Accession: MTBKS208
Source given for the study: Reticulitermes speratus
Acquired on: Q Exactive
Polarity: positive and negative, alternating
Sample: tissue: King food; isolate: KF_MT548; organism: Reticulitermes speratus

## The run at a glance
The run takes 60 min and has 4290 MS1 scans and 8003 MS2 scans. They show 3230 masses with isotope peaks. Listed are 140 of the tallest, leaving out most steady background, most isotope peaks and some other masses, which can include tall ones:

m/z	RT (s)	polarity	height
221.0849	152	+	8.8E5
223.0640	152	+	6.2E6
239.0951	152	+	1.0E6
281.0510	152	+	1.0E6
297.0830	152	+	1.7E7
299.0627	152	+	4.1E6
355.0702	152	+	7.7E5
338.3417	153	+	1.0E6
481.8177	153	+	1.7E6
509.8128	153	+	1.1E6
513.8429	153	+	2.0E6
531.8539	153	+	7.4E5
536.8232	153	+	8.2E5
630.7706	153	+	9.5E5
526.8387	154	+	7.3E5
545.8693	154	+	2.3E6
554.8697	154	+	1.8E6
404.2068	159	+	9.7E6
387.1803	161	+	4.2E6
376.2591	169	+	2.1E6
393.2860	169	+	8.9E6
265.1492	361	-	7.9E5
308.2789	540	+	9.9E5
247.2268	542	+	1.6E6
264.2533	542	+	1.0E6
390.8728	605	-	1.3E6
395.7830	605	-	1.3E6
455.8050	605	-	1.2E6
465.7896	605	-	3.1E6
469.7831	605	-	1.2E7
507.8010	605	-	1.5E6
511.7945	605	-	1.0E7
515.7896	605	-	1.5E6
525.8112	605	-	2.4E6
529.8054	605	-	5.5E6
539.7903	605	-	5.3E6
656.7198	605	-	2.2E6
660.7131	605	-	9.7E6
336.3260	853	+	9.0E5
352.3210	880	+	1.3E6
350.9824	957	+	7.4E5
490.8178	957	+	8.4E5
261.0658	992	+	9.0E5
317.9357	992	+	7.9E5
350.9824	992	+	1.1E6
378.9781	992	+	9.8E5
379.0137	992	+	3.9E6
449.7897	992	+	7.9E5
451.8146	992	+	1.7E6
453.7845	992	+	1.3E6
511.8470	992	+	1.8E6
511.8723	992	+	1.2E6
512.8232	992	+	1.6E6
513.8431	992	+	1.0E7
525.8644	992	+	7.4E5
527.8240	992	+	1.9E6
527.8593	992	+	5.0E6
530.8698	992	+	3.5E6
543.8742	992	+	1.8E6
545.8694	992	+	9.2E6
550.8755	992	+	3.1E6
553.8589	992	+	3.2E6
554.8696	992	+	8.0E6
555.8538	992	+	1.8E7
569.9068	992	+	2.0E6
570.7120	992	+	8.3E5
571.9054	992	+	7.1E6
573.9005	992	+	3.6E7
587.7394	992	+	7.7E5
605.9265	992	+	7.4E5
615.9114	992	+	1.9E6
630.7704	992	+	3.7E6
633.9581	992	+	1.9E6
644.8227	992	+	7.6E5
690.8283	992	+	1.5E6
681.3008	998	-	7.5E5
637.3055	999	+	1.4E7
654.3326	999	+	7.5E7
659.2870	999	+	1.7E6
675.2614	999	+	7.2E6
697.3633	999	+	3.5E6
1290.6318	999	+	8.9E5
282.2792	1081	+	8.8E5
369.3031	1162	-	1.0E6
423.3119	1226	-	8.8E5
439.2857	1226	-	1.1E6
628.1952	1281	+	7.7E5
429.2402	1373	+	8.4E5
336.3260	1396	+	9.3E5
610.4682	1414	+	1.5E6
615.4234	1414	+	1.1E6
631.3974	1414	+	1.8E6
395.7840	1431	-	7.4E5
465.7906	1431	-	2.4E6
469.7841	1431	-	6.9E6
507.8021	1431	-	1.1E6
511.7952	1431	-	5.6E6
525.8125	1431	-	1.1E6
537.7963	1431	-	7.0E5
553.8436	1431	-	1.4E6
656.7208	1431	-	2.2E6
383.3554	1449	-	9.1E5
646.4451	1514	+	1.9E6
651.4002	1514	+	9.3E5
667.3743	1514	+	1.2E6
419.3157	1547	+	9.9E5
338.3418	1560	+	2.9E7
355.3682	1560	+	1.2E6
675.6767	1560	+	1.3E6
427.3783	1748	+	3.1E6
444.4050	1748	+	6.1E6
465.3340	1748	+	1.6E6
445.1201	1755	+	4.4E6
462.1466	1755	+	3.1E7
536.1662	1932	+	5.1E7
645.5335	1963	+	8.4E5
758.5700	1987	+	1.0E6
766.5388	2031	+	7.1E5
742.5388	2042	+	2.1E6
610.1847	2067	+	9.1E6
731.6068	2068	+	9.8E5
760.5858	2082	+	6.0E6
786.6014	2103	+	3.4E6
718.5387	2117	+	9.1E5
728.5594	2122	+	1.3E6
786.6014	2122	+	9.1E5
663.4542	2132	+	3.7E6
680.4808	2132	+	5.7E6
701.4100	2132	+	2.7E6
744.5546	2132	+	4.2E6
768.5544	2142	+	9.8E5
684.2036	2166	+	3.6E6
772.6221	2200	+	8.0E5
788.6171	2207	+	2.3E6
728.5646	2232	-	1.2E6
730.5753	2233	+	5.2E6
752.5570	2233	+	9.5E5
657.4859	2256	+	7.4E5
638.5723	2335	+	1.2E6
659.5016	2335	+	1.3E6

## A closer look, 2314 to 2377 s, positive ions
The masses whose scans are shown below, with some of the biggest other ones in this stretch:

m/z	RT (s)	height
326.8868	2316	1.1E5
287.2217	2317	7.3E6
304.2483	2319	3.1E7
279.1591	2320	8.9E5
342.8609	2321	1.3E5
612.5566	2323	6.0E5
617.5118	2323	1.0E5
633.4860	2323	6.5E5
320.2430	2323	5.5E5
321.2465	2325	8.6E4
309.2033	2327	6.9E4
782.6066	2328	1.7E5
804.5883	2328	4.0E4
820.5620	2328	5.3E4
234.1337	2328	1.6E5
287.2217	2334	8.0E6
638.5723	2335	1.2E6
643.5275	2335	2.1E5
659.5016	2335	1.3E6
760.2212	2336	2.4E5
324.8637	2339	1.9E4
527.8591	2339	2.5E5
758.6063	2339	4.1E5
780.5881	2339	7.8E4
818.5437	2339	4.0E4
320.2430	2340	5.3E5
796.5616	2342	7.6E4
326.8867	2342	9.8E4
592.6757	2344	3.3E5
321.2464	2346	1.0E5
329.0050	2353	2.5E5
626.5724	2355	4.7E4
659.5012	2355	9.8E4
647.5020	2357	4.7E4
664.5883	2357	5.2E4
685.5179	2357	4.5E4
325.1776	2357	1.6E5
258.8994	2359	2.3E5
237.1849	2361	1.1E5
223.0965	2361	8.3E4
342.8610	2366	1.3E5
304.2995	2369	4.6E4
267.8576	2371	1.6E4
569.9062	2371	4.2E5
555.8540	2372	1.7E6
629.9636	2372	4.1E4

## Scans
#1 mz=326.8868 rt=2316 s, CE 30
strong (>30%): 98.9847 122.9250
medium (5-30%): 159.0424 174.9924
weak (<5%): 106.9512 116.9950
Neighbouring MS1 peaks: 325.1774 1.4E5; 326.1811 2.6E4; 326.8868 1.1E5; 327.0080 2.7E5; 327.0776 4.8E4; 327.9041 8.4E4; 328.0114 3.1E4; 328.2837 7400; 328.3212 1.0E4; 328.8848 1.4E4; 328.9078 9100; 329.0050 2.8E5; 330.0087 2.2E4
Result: Reads as inorganic or metal-containing ion. The spectrum may be mixed.

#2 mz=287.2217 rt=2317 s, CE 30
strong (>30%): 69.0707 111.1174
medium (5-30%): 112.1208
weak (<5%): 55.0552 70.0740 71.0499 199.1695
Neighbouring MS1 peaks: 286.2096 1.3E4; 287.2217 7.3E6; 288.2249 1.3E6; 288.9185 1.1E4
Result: C16H30O4, seen as [M+H]+; assigned to 2,2,4-Trimethyl-1,3-pentadienol diisobutyrate, CC(C)C(=O)OCC(C)(C)C(OC(=O)C(C)C)C(C)C.
Structure candidates for C16H30O4 [M+H]+, most likely first:
0.93 2,2,4-Trimethyl-1,3-pentadienol diisobutyrate, CC(C)C(=O)OCC(C)(C)C(OC(=O)C(C)C)C(C)C
0.07 not listed
Assigned peaks:
69.0707 C5H9+
111.1174 C8H15+ (loss of C8H16O4)

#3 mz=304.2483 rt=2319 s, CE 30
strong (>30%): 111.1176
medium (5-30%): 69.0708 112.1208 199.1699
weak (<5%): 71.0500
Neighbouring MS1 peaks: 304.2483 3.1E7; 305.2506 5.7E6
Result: [M+NH4]+ of C16H30O4, probably 2,2,4-Trimethyl-1,3-pentadienol diisobutyrate, CC(C)C(=O)OCC(C)(C)C(OC(=O)C(C)C)C(C)C.
Structure candidates for C16H30O4 [M+NH4]+, most likely first:
0.87 2,2,4-Trimethyl-1,3-pentadienol diisobutyrate, CC(C)C(=O)OCC(C)(C)C(OC(=O)C(C)C)C(C)C
0.04 (3-butanoyloxy-2,2,4-trimethylpentyl) butanoate, CCCC(=O)OCC(C)(C)C(OC(=O)CCC)C(C)C
0.09 not listed
Assigned peaks:
69.0708 C5H9+
111.1176 C8H15+ (loss of C8H19NO4)
199.1699 C12H23O2+ (loss of C4H11NO2)

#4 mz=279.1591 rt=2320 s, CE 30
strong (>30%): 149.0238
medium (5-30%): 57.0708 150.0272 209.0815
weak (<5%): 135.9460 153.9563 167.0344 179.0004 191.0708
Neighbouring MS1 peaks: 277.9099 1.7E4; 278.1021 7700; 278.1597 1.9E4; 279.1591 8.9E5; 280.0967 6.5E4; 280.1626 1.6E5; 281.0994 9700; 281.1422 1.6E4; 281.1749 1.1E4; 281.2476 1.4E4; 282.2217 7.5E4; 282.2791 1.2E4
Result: Tentatively Dibutyl phthalate, CCCCOC(=O)c1ccccc1C(=O)OCCCC or a related isomer (C16H22O4, [M+H]+). Likely class: Benzene and substituted derivatives.
Assigned peaks:
57.0708 C4H9+
149.0238 C8H5O3+ (loss of C8H18O)
209.0815 C11H13O4+ (loss of C5H10)

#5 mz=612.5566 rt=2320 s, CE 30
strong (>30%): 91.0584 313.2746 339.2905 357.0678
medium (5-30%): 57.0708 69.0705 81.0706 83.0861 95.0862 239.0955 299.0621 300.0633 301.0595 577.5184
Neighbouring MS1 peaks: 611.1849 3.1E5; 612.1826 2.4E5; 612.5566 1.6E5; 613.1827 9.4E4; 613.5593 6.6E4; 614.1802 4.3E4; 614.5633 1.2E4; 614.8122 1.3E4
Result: C37H74NO5+; most likely C37H70O5 as [M+NH4]+. No structure assigned.
Assigned peaks:
57.0708 C4H9+
69.0705 C5H9+
81.0706 C6H9+
83.0861 C6H11+
95.0862 C7H11+
313.2746 C19H37O3+
339.2905 C21H39O3+

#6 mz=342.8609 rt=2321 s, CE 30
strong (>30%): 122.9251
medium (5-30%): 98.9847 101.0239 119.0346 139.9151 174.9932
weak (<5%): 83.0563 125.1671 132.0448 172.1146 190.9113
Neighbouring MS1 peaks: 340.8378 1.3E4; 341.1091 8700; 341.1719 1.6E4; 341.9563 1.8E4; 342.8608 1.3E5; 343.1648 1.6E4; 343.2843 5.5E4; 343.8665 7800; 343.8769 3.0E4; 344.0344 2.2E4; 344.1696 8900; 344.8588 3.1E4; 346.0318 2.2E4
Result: No confident formula. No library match.

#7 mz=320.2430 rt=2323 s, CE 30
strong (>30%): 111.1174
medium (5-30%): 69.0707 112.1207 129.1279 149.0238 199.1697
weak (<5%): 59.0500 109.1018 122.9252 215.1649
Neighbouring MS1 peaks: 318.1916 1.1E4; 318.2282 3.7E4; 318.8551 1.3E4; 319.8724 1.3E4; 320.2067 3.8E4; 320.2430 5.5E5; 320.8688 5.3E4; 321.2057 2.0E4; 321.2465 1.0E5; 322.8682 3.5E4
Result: C16H34NO5+; most likely C16H30O5 as [M+NH4]+. No structure assigned.
Assigned peaks:
69.0707 C5H9+
111.1174 C8H15+
129.1279 C8H17O+ (loss of C8H17NO4)
199.1697 C12H23O2+ (loss of C4H11NO3)

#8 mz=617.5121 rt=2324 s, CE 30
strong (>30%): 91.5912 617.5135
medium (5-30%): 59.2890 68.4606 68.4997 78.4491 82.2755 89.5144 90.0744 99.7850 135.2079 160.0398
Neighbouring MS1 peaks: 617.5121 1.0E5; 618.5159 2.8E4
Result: Elutes with scan 5, and the two masses fit one molecule, C37H70O5, as [M+NH4]+ there and [M+Na]+ here. That would make the ion C37H70NaO5+.

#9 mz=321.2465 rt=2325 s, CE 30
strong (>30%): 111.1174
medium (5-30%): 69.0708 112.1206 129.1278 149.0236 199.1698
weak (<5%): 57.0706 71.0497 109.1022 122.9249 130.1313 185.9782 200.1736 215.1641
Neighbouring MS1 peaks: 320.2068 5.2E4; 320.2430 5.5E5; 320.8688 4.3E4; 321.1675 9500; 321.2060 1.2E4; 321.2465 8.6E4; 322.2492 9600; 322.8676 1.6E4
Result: C16H34NO5+; most likely C16H30O5 as [M+NH4]+. No structure assigned. The selected precursor is its M+1 isotope peak.

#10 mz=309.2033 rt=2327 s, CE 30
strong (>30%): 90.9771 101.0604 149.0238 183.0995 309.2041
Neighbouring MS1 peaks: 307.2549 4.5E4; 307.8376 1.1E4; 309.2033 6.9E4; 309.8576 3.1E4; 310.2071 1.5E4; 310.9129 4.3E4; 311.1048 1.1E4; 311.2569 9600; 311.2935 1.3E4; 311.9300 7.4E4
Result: Ion formula probably C16H30NaO4+. Another ion of the same compound would help confirm this.

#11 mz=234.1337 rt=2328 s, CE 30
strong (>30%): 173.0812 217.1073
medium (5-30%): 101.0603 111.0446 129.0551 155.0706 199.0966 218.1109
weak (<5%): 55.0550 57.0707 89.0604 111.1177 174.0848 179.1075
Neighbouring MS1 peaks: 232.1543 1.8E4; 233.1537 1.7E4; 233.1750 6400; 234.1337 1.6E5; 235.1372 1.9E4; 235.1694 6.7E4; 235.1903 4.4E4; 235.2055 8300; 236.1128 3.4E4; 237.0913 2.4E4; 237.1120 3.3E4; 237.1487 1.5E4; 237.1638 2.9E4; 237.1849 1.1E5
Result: The ion is C10H20NO5+.
Assigned peaks:
89.0604 C4H9O2+ (loss of C6H11NO3)
101.0603 C5H9O2+ (loss of C5H11NO3)
111.0446 C6H7O2+
129.0551 C6H9O3+ (loss of C4H11NO2)
155.0706 C8H11O3+
173.0812 C8H13O4+ (loss of C2H7NO)
199.0966 C10H15O4+ (loss of H2O + NH3)
217.1073 C10H17O5+ (loss of NH3)

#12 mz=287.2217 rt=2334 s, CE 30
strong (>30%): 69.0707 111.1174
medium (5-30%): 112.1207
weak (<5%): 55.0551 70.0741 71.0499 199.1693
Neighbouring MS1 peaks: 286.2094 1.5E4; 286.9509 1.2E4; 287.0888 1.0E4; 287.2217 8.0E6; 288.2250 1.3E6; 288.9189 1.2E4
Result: C16H30O4, seen as [M+H]+; assigned to 2,2,4-Trimethyl-1,3-pentadienol diisobutyrate, CC(C)C(=O)OCC(C)(C)C(OC(=O)C(C)C)C(C)C.
Structure candidates for C16H30O4 [M+H]+, most likely first:
0.93 2,2,4-Trimethyl-1,3-pentadienol diisobutyrate, CC(C)C(=O)OCC(C)(C)C(OC(=O)C(C)C)C(C)C
0.07 not listed
Assigned peaks:
69.0707 C5H9+
111.1174 C8H15+ (loss of C8H16O4)

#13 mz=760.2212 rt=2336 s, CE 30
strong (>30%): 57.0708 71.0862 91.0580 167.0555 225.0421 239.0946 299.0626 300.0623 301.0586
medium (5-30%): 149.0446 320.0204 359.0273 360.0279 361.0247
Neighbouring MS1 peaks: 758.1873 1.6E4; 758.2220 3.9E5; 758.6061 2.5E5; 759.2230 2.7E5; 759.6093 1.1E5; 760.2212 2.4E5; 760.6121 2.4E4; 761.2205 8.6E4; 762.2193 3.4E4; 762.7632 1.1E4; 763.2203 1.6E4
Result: Reads as siloxane background ion.

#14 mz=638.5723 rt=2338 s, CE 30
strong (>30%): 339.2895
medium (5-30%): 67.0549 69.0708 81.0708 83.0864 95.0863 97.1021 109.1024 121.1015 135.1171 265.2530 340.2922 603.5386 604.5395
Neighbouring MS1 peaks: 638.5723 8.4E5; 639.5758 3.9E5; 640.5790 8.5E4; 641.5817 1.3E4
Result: The fragments point to diacylglycerol: DG 18:1_18:1, C39H72O5, [M+NH4]+.
Assigned peaks:
67.0549 C5H7+
69.0708 C5H9+
81.0708 C6H9+
83.0864 C6H11+
95.0863 C7H11+
97.1021 C7H13+
109.1024 C8H13+
121.1015 C9H13+
135.1171 C10H15+
265.2530 C18H33O+
339.2895 C21H39O3+

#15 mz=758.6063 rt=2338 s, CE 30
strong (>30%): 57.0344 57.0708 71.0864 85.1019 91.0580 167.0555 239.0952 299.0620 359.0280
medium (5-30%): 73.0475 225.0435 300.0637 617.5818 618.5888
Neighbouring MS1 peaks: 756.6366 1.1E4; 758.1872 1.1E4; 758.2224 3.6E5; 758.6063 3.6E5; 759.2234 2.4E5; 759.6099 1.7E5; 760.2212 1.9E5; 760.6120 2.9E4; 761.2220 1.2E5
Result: No confident formula. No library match. The spectrum may be mixed.

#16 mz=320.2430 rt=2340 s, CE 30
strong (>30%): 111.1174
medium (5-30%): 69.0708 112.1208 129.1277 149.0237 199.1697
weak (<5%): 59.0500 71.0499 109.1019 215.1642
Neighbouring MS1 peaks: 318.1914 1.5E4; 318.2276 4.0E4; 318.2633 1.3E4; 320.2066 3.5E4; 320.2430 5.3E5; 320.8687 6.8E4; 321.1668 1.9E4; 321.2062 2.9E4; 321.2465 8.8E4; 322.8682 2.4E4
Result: C16H34NO5+; most likely C16H30O5 as [M+NH4]+. No structure assigned.
Assigned peaks:
69.0708 C5H9+
111.1174 C8H15+
129.1277 C8H17O+ (loss of C8H17NO4)
199.1697 C12H23O2+ (loss of C4H11NO3)

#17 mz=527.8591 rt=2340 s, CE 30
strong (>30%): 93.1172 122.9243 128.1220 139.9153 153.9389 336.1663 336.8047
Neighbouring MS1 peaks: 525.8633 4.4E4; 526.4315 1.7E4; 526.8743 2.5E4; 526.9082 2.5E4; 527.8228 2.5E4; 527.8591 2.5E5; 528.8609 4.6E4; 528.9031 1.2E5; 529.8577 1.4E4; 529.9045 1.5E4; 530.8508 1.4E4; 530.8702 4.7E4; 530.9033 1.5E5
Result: Reads as inorganic or metal-containing ion.

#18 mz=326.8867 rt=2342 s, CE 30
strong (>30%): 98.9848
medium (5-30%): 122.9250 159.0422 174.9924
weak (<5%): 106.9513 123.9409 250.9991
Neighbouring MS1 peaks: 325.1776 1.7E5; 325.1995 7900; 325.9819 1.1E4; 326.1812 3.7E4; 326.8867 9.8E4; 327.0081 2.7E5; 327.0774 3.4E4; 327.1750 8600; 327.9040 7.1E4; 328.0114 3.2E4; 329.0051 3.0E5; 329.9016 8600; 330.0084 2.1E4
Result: Reads as inorganic or metal-containing ion. The spectrum may be mixed.

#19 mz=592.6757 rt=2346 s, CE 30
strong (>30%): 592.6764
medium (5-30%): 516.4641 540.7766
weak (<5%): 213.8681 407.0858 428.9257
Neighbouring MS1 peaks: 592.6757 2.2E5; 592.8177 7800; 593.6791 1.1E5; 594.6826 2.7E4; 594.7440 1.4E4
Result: Reads as inorganic or metal-containing ion.

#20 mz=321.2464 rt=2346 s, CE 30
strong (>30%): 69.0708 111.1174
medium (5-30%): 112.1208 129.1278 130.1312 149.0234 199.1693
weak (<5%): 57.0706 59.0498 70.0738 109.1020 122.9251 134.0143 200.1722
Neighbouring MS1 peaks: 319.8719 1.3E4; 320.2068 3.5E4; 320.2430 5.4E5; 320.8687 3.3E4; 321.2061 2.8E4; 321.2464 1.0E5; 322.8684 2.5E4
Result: C16H34NO5+; most likely C16H30O5 as [M+NH4]+. No structure assigned. The selected precursor is its M+1 isotope peak.

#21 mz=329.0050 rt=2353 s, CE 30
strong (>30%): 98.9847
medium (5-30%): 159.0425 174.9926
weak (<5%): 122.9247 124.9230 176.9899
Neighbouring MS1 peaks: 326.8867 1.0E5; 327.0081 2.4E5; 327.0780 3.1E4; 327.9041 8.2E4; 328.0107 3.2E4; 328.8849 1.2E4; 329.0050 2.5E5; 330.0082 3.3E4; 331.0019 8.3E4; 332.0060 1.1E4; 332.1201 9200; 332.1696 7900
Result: Formula candidates: C6H11N4O8P2+, score 0.11. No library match.

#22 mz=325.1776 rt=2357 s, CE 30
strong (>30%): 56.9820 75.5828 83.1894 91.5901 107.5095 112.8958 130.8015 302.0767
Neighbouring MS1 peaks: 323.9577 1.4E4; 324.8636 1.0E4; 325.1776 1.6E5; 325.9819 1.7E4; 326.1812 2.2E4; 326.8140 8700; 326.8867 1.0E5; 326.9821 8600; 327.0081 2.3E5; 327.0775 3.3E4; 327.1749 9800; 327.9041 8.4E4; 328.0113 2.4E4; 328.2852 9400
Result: The ion is C16H30KO4+. Another ion of the same compound would help confirm this. Some main peaks are unassigned, so the spectrum may be mixed.

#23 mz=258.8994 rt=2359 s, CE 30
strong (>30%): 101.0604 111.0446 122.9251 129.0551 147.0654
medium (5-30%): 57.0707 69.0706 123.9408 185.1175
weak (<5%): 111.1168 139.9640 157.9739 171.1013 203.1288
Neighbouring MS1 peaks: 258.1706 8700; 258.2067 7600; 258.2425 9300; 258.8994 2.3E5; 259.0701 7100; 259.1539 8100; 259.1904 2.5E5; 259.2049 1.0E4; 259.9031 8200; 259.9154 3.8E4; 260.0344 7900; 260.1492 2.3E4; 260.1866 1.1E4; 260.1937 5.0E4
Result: No confident formula. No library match. The spectrum may be mixed.

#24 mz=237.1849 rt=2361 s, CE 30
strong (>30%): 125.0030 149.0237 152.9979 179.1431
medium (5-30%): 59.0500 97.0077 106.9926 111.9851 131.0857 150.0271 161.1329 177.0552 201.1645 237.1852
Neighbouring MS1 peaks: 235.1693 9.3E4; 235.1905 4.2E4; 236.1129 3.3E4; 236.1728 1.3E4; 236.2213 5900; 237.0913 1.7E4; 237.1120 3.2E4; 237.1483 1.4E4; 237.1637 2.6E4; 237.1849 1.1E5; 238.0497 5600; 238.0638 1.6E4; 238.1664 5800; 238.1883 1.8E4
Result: C15H25O2+; most likely C15H24O2 as [M+H]+. No structure assigned. Some main peaks are unassigned, so the spectrum may be mixed.

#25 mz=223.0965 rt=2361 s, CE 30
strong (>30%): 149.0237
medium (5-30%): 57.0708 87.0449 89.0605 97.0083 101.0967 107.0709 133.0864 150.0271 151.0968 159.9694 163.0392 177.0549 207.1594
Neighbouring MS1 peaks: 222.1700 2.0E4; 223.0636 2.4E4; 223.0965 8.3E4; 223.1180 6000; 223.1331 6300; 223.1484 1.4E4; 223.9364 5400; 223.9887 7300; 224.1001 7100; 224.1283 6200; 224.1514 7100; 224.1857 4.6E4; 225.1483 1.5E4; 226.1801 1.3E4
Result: [M+H]+ of C12H14O4, probably Diethyl phthalate, CCOC(=O)c1ccccc1C(=O)OCC.
Structure candidates for C12H14O4 [M+H]+, most likely first:
0.85 Diethyl phthalate, CCOC(=O)c1ccccc1C(=O)OCC
0.15 not listed
Assigned peaks:
57.0708 C4H9+ (loss of C8H6O4)
87.0449 C4H7O2+ (loss of C8H8O2)
89.0605 C4H9O2+ (loss of C8H6O2)
107.0709 C4H11O3+ (loss of C8H4O)
149.0237 C8H5O3+ (loss of C4H10O)
163.0392 C9H7O3+ (loss of C3H8O)
177.0549 C10H9O3+ (loss of C2H6O)

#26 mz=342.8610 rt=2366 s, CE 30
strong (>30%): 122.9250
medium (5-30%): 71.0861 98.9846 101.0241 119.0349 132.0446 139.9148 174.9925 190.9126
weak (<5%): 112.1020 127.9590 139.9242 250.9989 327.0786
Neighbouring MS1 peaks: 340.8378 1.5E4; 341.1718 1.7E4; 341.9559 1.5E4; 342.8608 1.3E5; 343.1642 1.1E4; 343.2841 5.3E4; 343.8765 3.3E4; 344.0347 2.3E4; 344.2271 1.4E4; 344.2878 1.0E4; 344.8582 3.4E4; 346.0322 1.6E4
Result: No confident formula. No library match.

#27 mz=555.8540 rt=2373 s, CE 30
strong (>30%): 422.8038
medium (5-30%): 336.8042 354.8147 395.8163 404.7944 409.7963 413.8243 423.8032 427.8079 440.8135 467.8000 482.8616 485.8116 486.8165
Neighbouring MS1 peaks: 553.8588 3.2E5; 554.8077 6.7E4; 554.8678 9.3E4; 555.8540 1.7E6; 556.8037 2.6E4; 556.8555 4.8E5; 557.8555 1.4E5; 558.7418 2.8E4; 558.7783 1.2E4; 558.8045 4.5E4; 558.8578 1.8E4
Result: Reads as inorganic or metal-containing ion.

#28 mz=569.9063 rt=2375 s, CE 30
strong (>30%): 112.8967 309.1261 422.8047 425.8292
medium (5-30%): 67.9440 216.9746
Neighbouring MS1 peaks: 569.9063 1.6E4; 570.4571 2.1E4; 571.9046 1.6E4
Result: Reads as inorganic or metal-containing ion. The spectrum may be mixed.

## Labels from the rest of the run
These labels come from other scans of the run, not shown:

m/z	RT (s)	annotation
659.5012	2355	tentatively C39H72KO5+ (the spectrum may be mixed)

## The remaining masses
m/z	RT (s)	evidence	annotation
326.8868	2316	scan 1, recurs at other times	probably an inorganic or metal-containing ion (perhaps background, or a peak's tail)
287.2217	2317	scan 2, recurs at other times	2,2,4-Trimethyl-1,3-pentadienol diisobutyrate, C16H30O4 [M+H]+, usually a lab contaminant (perhaps background, or a peak's tail)
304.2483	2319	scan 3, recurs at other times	likely 2,2,4-Trimethyl-1,3-pentadienol diisobutyrate, C16H30O4 [M+NH4]+, usually a lab contaminant (perhaps background, or a peak's tail)
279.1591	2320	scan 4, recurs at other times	tentatively Dibutyl phthalate or an isomer, C16H22O4 [M+H]+, usually a lab contaminant (perhaps background, or a peak's tail)
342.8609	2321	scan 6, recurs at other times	unlabelled (perhaps background, or a peak's tail)
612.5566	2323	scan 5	probably C37H70O5 [M+NH4]+
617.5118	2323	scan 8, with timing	probably [M+Na]+ of the molecule that gives 612.5566 (C37H70O5)
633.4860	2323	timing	probably [M+K]+ of the molecule that gives 612.5566 (C37H70O5)
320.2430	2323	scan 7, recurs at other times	probably C16H30O5 [M+NH4]+ (perhaps background, or a peak's tail)
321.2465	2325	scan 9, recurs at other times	perhaps an isotope peak of C16H34NO5+ (perhaps background, or a peak's tail)
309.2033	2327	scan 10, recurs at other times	tentatively C16H30NaO4+ (perhaps background, or a peak's tail)
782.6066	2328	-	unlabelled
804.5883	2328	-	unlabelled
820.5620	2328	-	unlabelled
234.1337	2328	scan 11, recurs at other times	C10H20NO5+ (perhaps background, or a peak's tail)
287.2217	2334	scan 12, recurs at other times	2,2,4-Trimethyl-1,3-pentadienol diisobutyrate, C16H30O4 [M+H]+, usually a lab contaminant (perhaps background, or a peak's tail)
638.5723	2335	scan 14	DG 18:1_18:1, C39H72O5 [M+NH4]+
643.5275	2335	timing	probably [M+Na]+ of the molecule that gives 638.5723 (DG 18:1_18:1)
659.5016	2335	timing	probably [M+K]+ of the molecule that gives 638.5723 (DG 18:1_18:1)
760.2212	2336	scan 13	probably a siloxane background ion
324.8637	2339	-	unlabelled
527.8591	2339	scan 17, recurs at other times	probably an inorganic or metal-containing ion (perhaps background, or a peak's tail)
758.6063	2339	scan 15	unlabelled
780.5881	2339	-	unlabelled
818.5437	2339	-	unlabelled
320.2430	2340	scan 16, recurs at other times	probably C16H30O5 [M+NH4]+ (perhaps background, or a peak's tail)
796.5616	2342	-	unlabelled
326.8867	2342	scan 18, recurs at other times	probably an inorganic or metal-containing ion (perhaps background, or a peak's tail)
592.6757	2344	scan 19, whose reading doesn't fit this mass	unlabelled
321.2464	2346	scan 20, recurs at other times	perhaps an isotope peak of C16H34NO5+ (perhaps background, or a peak's tail)
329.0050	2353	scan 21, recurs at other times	unlabelled (perhaps background, or a peak's tail)
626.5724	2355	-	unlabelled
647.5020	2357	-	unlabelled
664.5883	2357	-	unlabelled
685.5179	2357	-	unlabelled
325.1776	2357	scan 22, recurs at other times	probably C16H30KO4+ (the spectrum may be mixed) (perhaps background, or a peak's tail)
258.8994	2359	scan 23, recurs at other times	unlabelled (perhaps background, or a peak's tail)
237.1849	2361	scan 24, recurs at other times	probably C15H24O2 [M+H]+ (the spectrum may be mixed) (perhaps background, or a peak's tail)
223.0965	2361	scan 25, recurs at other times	likely Diethyl phthalate, C12H14O4 [M+H]+, usually a lab contaminant (perhaps background, or a peak's tail)
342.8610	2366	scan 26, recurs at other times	unlabelled (perhaps background, or a peak's tail)
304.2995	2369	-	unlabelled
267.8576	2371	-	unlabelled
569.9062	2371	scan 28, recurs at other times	probably an inorganic or metal-containing ion (perhaps background, or a peak's tail)
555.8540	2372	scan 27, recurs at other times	probably an inorganic or metal-containing ion (perhaps background, or a peak's tail)
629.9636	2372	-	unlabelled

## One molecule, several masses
- At 2323 s, 3 masses probably come from one molecule, C37H70O5: 612.5566 [M+NH4]+, 617.5118 [M+Na]+ and 633.4860 [M+K]+.
- At 2335 s, 3 masses probably come from one molecule, DG 18:1_18:1 (C39H72O5): 638.5723 [M+NH4]+, 643.5275 [M+Na]+ and 659.5016 [M+K]+.